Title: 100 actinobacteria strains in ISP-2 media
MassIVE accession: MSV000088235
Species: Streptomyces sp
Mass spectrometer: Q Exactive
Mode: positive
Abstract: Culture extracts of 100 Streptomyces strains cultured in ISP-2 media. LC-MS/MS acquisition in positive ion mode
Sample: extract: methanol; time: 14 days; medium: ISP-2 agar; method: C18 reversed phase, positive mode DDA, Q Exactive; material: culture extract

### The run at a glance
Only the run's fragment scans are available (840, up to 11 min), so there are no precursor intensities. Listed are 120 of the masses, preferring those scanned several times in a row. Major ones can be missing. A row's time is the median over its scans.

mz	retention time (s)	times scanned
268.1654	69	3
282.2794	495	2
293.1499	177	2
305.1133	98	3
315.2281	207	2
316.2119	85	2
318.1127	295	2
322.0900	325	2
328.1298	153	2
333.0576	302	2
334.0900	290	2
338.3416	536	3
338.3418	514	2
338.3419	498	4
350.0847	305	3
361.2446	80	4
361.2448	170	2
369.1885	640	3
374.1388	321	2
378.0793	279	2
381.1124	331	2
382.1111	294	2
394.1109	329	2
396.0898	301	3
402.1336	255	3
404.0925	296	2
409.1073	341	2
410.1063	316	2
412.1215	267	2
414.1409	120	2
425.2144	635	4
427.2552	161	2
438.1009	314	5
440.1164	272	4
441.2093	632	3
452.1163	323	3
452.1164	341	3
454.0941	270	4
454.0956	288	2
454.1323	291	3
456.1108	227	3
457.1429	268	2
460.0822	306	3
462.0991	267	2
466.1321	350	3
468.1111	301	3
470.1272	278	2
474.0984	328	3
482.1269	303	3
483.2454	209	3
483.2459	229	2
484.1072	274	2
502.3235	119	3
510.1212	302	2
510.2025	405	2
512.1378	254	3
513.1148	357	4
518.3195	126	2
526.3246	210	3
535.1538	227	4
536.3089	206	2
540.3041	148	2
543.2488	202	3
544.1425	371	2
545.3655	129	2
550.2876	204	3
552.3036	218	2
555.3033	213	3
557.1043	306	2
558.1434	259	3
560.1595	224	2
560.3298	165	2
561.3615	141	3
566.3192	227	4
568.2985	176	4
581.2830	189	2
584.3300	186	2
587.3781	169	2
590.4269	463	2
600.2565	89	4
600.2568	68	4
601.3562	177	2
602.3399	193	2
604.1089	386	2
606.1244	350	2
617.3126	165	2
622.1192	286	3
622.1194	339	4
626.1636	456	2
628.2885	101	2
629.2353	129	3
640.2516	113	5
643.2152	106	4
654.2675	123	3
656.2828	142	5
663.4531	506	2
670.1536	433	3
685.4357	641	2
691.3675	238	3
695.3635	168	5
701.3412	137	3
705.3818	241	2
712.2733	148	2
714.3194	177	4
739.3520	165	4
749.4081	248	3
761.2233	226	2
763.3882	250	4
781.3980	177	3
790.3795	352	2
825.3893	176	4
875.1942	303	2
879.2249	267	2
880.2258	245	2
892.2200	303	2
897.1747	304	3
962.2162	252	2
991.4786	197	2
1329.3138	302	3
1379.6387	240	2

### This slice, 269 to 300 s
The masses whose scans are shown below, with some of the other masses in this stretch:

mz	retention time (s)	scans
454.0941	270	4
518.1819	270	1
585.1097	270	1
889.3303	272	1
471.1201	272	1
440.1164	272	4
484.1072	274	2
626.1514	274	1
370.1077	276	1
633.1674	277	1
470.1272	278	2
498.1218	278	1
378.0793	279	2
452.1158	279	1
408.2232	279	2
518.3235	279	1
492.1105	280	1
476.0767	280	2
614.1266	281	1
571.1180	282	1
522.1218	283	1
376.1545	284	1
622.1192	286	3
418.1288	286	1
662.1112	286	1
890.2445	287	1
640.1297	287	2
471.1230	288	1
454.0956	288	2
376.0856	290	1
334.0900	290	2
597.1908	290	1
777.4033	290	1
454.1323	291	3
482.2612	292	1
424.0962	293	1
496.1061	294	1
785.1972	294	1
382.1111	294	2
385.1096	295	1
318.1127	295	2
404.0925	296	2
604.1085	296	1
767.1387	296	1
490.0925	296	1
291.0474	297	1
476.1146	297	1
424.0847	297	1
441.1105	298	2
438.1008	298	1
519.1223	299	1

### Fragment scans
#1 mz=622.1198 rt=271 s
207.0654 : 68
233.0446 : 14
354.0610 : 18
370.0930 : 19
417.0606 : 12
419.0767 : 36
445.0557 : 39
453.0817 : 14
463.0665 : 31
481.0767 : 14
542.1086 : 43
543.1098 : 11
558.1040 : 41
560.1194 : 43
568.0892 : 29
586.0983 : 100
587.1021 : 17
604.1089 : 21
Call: Ion C30H24NO14+, likely [M+H]+ of C30H23NO14; structure open. Confidence 0.96.
Peaks:
604.1089: C30H22NO13+ (H2O lost)
586.0983: C30H20NO12+ (2 H2O lost)
568.0892: C30H18NO11+ (3 H2O lost)
560.1194: C29H22NO11+ (CH2O3 lost)
558.1040: C29H20NO11+ (CH2O2 + H2O lost)
542.1086: C29H20NO10+ (CH4O4 lost)
481.0767: C24H17O11+ (C6H7NO3 lost)
463.0665: C24H15O10+ (C6H9NO4 lost)
453.0817: C23H17O10+ (C7H7NO4 lost)
445.0557: C24H13O9+ (C6H11NO5 lost)
419.0767: C23H15O8+
417.0606: C23H13O8+
370.0930: C19H16NO7+
354.0610: C18H12NO7+
233.0446: C12H9O5+
207.0654: C11H11O4+

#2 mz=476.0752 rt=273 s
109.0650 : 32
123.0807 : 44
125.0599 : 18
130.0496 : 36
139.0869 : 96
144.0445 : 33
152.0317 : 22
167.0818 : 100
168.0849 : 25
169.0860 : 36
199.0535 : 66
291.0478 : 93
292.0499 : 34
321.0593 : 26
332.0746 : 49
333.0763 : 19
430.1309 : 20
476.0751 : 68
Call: Ion formula C26H15NNaO7+; adduct and structure open. Another ion of the same compound would help confirm this.

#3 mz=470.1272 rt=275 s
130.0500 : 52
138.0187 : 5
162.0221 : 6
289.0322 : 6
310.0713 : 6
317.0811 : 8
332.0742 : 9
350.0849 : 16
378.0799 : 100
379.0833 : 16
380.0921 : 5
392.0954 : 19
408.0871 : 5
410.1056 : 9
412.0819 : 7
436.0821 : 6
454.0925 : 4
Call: By mass alone: 130.0500 C5H8NO3+. Candidate ion formulas, none certain: C24H24NO7S+, score 0.27. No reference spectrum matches.

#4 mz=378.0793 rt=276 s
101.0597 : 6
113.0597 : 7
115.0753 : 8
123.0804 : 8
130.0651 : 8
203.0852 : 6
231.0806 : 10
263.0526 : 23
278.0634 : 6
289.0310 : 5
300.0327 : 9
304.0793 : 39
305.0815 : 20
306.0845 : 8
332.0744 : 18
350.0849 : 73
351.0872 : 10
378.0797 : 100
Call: Best ion formula, uncertain: C21H16NO4S+. Confidence 0.67.
Peaks:
378.0797: C21H16NO4S+ precursor
350.0849: C20H16NO3S+ (CO lost)
332.0744: C20H14NO2S+ (CH2O2 lost)
305.0815: C19H13O4+ (C2H3NS lost)
304.0793: C19H14NOS+ (C2H2O3 lost)
300.0327: C15H10NO4S+ (C6H6 lost)
278.0634: C17H12NOS+ (C4H4O3 lost)
263.0526: C17H11OS+ (C4H5NO3 lost)
231.0806: C17H11O+ (C4H5NO3S lost)
203.0852: C16H11+ (C5H5NO4S lost)
130.0651: C9H8N+

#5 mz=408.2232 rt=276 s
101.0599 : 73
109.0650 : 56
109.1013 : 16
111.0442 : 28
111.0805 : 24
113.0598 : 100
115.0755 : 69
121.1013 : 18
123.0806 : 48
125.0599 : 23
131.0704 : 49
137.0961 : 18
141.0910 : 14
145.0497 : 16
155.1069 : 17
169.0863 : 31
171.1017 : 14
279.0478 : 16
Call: Ion C18H34NO9+, likely [M+NH4]+ of C18H30O9; structure open. Confidence 0.76.
Peaks:
171.1017: C9H15O3+
169.0863: C9H13O3+
155.1069: C9H15O2+
145.0497: C6H9O4+
141.0910: C8H13O2+
137.0961: C9H13O+
131.0704: C6H11O3+
125.0599: C7H9O2+
123.0806: C8H11O+
121.1013: C9H13+
115.0755: C6H11O2+
113.0598: C6H9O2+
111.0805: C7H11O+
111.0442: C6H7O2+
109.1013: C8H13+
109.0650: C7H9O+
101.0599: C5H9O2+

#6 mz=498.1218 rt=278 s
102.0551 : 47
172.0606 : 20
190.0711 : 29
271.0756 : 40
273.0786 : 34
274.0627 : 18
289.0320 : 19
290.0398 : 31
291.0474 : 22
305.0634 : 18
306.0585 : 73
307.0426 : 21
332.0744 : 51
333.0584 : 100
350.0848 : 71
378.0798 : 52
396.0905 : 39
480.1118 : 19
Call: Losses from the precursor: H2O to 480.1118. Candidate ion formulas, none certain: C25H24NO8S+, score 0.88. Top candidate: [M+H]+ of C25H23NO8S. Assuming C25H24NO8S+: peaks explained: 480.1118 C25H22NO7S+, 396.0905 C21H18NO5S+, 378.0798 C21H16NO4S+, 350.0848 C20H16NO3S+, 333.0584 C20H13O3S+, 332.0744 C20H14NO2S+, 307.0426 C18H11O3S+, 306.0585 C18H12NO2S+, 305.0634 C19H13O2S+, 291.0474 C18H11O2S+, 271.0756 C19H11O2+, 190.0711 C7H12NO5+, 172.0606 C7H10NO4+, 102.0551 C4H8NO2+. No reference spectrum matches.

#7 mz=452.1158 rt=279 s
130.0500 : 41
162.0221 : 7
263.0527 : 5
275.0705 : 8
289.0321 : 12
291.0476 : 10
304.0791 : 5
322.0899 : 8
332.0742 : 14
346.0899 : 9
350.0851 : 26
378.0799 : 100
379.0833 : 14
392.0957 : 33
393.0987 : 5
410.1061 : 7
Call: Losses from the precursor: C2H4O2 to 392.0957. By mass alone: 130.0500 C5H8NO3+. Candidate ion formulas, none certain: C24H22NO6S+, score 0.12. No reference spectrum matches.

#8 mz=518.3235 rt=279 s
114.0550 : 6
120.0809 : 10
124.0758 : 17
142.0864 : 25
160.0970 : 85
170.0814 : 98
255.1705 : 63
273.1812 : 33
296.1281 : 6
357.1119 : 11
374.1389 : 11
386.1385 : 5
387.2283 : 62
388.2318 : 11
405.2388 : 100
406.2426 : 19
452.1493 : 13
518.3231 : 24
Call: By mass alone: 170.0814 C8H12NO3+, 160.0970 C7H14NO3+, 142.0864 C7H12NO2+, 124.0758 C7H10NO+, 120.0809 C8H10N+, 114.0550 C5H8NO2+. No formula scored well. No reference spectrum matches.

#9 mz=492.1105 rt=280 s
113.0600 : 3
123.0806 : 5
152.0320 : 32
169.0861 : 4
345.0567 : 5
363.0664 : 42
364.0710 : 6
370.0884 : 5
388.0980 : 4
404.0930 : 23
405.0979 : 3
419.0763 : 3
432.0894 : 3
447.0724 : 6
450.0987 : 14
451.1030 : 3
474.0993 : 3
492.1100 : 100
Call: By mass alone: 169.0861 C9H13O3+, 123.0806 C8H11O+, 113.0600 C6H9O2+. No formula scored well. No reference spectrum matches.

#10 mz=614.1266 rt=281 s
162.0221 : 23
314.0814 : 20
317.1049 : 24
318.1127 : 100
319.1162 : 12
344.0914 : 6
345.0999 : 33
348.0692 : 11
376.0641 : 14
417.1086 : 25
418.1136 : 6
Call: Candidate ion formulas, none certain: C28H28N3O9S2+, score 0.16. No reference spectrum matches.

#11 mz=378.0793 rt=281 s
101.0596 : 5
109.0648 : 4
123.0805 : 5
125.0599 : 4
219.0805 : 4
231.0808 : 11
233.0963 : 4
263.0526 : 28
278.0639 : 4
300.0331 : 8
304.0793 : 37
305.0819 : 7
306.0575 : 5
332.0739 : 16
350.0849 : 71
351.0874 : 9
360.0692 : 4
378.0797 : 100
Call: Best ion formula, uncertain: C21H16NO4S+. Confidence 0.67.
Peaks:
378.0797: C21H16NO4S+ precursor
360.0692: C21H14NO3S+ (H2O lost)
350.0849: C20H16NO3S+ (CO lost)
332.0739: C20H14NO2S+ (CH2O2 lost)
304.0793: C19H14NOS+ (C2H2O3 lost)
300.0331: C15H10NO4S+ (C6H6 lost)
278.0639: C17H12NOS+ (C4H4O3 lost)
263.0526: C17H11OS+ (C4H5NO3 lost)
233.0963: C17H13O+ (C4H3NO3S lost)
231.0808: C17H11O+ (C4H5NO3S lost)
219.0805: C16H11O+ (C5H5NO3S lost)
125.0599: C7H9O2+
109.0648: C7H9O+

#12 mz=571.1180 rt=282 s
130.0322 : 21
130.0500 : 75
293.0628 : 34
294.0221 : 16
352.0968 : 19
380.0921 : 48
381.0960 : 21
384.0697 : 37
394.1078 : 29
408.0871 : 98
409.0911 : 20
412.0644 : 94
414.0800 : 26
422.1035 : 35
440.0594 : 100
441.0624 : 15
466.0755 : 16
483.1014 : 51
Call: By mass alone: 130.0500 C5H8NO3+. No formula scored well. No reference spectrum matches.

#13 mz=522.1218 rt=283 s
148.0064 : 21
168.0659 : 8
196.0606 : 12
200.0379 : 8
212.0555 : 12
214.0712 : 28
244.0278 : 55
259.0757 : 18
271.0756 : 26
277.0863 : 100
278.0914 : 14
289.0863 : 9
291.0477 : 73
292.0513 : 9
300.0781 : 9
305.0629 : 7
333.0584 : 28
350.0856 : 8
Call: Candidate ion formulas, none certain: C27H24NO8S+, score 0.55; C19H28N3O10S2+, score 0.21. Assuming C27H24NO8S+: peaks explained: 350.0856 C20H16NO3S+, 333.0584 C20H13O3S+, 305.0629 C19H13O2S+, 291.0477 C18H11O2S+, 289.0863 C19H13O3+, 277.0863 C18H13O3+, 271.0756 C19H11O2+, 259.0757 C18H11O2+, 244.0278 C9H10NO5S+, 214.0712 C9H12NO5+, 212.0555 C9H10NO5+, 200.0379 C8H10NO3S+, 196.0606 C9H10NO4+, 168.0659 C8H10NO3+, 148.0064 C4H6NO3S+. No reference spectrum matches.

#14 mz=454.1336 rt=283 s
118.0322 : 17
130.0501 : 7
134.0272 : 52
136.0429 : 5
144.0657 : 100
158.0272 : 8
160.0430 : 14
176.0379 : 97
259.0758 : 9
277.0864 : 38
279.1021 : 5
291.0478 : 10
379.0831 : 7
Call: By mass alone: 144.0657 C6H10NO3+, 130.0501 C5H8NO3+. No formula scored well. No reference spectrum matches.

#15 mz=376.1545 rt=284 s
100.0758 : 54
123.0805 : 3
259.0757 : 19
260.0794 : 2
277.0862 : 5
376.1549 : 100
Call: Best ion formula, uncertain: C23H22NO4+. Confidence 0.82.
Peaks:
376.1549: C23H22NO4+ precursor
277.0862: C18H13O3+ (C5H9NO lost)
259.0757: C18H11O2+ (C5H11NO2 lost)
123.0805: C8H11O+
100.0758: C5H10NO+

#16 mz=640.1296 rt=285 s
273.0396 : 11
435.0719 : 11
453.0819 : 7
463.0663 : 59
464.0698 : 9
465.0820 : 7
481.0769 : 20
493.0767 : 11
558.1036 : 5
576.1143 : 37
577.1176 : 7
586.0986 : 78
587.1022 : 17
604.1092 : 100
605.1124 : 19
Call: Best ion formula, uncertain: C30H26NO15+. Another ion of the same compound would help confirm this. Confidence 0.85.
Peaks:
604.1092: C30H22NO13+ (2 H2O lost)
586.0986: C30H20NO12+ (3 H2O lost)
576.1143: C29H22NO12+ (CH2O2 + H2O lost)
558.1036: C29H20NO11+
493.0767: C25H17O11+ (C5H9NO4 lost)
481.0769: C24H17O11+ (C6H9NO4 lost)
465.0820: C24H17O10+ (C6H9NO5 lost)
463.0663: C24H15O10+ (C6H11NO5 lost)
453.0819: C23H17O10+ (C7H9NO5 lost)
435.0719: C23H15O9+
273.0396: C14H9O6+

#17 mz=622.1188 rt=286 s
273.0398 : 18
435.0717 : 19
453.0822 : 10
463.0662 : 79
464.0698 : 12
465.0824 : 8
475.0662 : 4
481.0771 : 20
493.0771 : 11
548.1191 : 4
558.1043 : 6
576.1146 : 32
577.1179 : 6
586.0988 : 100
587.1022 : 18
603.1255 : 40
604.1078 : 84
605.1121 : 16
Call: Ion C30H24NO14+, likely [M+H]+ of C30H23NO14; structure open. Confidence 0.92.
Peaks:
604.1078: C30H22NO13+ (H2O lost)
586.0988: C30H20NO12+ (2 H2O lost)
576.1146: C29H22NO12+ (CH2O2 lost)
558.1043: C29H20NO11+ (CH2O2 + H2O lost)
548.1191: C28H22NO11+ (C2H2O3 lost)
493.0771: C25H17O11+ (C5H7NO3 lost)
481.0771: C24H17O11+ (C6H7NO3 lost)
475.0662: C25H15O10+ (C5H9NO4 lost)
465.0824: C24H17O10+ (C6H7NO4 lost)
463.0662: C24H15O10+ (C6H9NO4 lost)
453.0822: C23H17O10+ (C7H7NO4 lost)
435.0717: C23H15O9+ (C7H9NO5 lost)
273.0398: C14H9O6+

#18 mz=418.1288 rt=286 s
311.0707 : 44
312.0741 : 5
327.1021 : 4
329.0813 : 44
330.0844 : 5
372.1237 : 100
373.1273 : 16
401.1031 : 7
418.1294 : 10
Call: Best ion formula, uncertain: C24H20NO6+. Confidence 0.63.
Peaks:
418.1294: C24H20NO6+ precursor
401.1031: C24H17O6+ (NH3 lost)
372.1237: C23H18NO4+ (CH2O2 lost)
329.0813: C21H13O4+ (C3H7NO2 lost)
327.1021: C22H15O3+ (C2H5NO3 lost)
311.0707: C21H11O3+ (C3H9NO3 lost)

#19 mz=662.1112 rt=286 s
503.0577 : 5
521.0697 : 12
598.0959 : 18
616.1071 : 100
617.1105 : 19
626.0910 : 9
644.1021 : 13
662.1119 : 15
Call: Losses from the precursor: H2O to 644.1021, CH2O2 to 616.1071, CH2O2 + H2O to 598.0959. Candidate ion formulas, none certain: C21H26F2N3O19+, score 0.33; C22H27F3N3O15S+, score 0.33. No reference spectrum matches.

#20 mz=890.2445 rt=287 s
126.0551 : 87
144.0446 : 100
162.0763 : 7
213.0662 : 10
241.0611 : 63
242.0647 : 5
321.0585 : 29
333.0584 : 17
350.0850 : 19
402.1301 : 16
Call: By mass alone: 162.0763 C6H12NO4+, 126.0551 C6H8NO2+. No formula scored well. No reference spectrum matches.

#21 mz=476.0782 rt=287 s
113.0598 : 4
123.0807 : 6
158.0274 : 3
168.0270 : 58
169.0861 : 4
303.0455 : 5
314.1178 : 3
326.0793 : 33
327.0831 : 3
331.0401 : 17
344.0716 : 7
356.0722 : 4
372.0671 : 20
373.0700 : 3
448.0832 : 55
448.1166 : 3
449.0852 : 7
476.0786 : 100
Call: Losses from the precursor: CO to 448.0832. By mass alone: 169.0861 C9H13O3+, 123.0807 C8H11O+, 113.0598 C6H9O2+. Candidate ion formulas, none certain: C23H19NNaO7S+, score 0.12. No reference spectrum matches.

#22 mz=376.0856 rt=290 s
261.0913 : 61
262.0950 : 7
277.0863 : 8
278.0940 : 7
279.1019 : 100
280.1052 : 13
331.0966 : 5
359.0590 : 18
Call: Losses from the precursor: NH3 to 359.0590. Candidate ion formulas, none certain: C16H20ClN3NaO2S+, score 0.12. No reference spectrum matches.

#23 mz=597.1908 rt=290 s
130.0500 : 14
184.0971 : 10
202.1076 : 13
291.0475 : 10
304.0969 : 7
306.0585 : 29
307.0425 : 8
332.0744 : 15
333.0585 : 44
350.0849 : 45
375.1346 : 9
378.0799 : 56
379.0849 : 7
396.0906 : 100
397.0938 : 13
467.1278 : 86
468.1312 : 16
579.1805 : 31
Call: Losses from the precursor: H2O to 579.1805. By mass alone: 130.0500 C5H8NO3+. Candidate ion formulas, none certain: C30H33N2O9S+, score 0.28. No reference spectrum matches.

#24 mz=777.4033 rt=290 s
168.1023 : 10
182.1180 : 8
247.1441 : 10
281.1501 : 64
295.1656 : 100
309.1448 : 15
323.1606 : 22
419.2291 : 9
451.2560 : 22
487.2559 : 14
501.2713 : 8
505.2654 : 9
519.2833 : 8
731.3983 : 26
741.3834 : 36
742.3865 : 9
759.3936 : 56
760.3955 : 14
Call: Best ion formula, uncertain: C39H62NaO14+.

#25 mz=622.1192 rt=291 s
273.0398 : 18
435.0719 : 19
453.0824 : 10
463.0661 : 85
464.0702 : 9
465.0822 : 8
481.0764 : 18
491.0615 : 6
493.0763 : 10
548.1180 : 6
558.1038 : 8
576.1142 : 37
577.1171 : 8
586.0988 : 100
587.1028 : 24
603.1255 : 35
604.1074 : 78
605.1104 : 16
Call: Ion C30H24NO14+, likely [M+H]+ of C30H23NO14; structure open. Confidence 0.91.
Peaks:
604.1074: C30H22NO13+ (H2O lost)
586.0988: C30H20NO12+ (2 H2O lost)
576.1142: C29H22NO12+ (CH2O2 lost)
558.1038: C29H20NO11+ (CH2O2 + H2O lost)
548.1180: C28H22NO11+ (C2H2O3 lost)
493.0763: C25H17O11+ (C5H7NO3 lost)
491.0615: C25H15O11+ (C5H9NO3 lost)
481.0764: C24H17O11+ (C6H7NO3 lost)
465.0822: C24H17O10+ (C6H7NO4 lost)
463.0661: C24H15O10+ (C6H9NO4 lost)
453.0824: C23H17O10+ (C7H7NO4 lost)
435.0719: C23H15O9+ (C7H9NO5 lost)
273.0398: C14H9O6+

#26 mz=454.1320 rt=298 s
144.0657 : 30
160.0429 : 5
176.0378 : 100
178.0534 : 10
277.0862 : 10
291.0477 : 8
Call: Candidate ion formulas, none certain: C24H24NO6S+, score 0.55. Top candidate: [M+H]+ of C24H23NO6S. Assuming C24H24NO6S+: fragment formulas: 291.0477 C18H11O2S+, 277.0862 C18H13O3+, 178.0534 C6H12NO3S+, 176.0378 C6H10NO3S+, 160.0429 C6H10NO2S+, 144.0657 C6H10NO3+. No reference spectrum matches.

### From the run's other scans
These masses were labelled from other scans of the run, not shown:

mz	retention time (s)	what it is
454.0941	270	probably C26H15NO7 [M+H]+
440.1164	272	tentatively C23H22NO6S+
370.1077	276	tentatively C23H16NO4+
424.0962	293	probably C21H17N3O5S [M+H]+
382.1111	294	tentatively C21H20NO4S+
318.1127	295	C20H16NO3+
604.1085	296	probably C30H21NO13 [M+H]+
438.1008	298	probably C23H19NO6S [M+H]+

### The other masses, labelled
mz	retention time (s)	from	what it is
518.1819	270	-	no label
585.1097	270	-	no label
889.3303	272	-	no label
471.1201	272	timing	probably [M+NH4]+ of the molecule that gives 454.0941 (C26H15NO7)
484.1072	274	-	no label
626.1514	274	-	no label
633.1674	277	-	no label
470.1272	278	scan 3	no label
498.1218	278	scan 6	no label
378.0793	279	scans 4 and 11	tentatively C21H16NO4S+
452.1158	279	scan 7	no label
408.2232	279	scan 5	probably C18H30O9 [M+NH4]+
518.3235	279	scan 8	no label
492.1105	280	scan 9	no label
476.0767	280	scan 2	probably C26H15NNaO7+
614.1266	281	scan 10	no label
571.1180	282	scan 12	no label
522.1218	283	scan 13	no label
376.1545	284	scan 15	tentatively C23H22NO4+
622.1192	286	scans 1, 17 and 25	probably C30H23NO14 [M+H]+
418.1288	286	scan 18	tentatively C24H20NO6+
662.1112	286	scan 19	no label
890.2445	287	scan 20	no label
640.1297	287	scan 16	tentatively C30H26NO15+
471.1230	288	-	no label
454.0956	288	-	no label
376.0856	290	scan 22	no label
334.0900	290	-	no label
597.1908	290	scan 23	no label
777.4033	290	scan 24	tentatively C39H62NaO14+
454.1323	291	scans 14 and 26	no label
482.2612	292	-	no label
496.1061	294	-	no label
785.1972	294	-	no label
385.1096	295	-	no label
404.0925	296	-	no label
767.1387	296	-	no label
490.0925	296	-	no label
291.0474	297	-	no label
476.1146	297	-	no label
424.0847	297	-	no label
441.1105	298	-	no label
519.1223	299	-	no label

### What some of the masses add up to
- At 270 s, 2 masses probably come from one molecule, C26H15NO7: 454.0941 [M+H]+ and 471.1201 [M+NH4]+.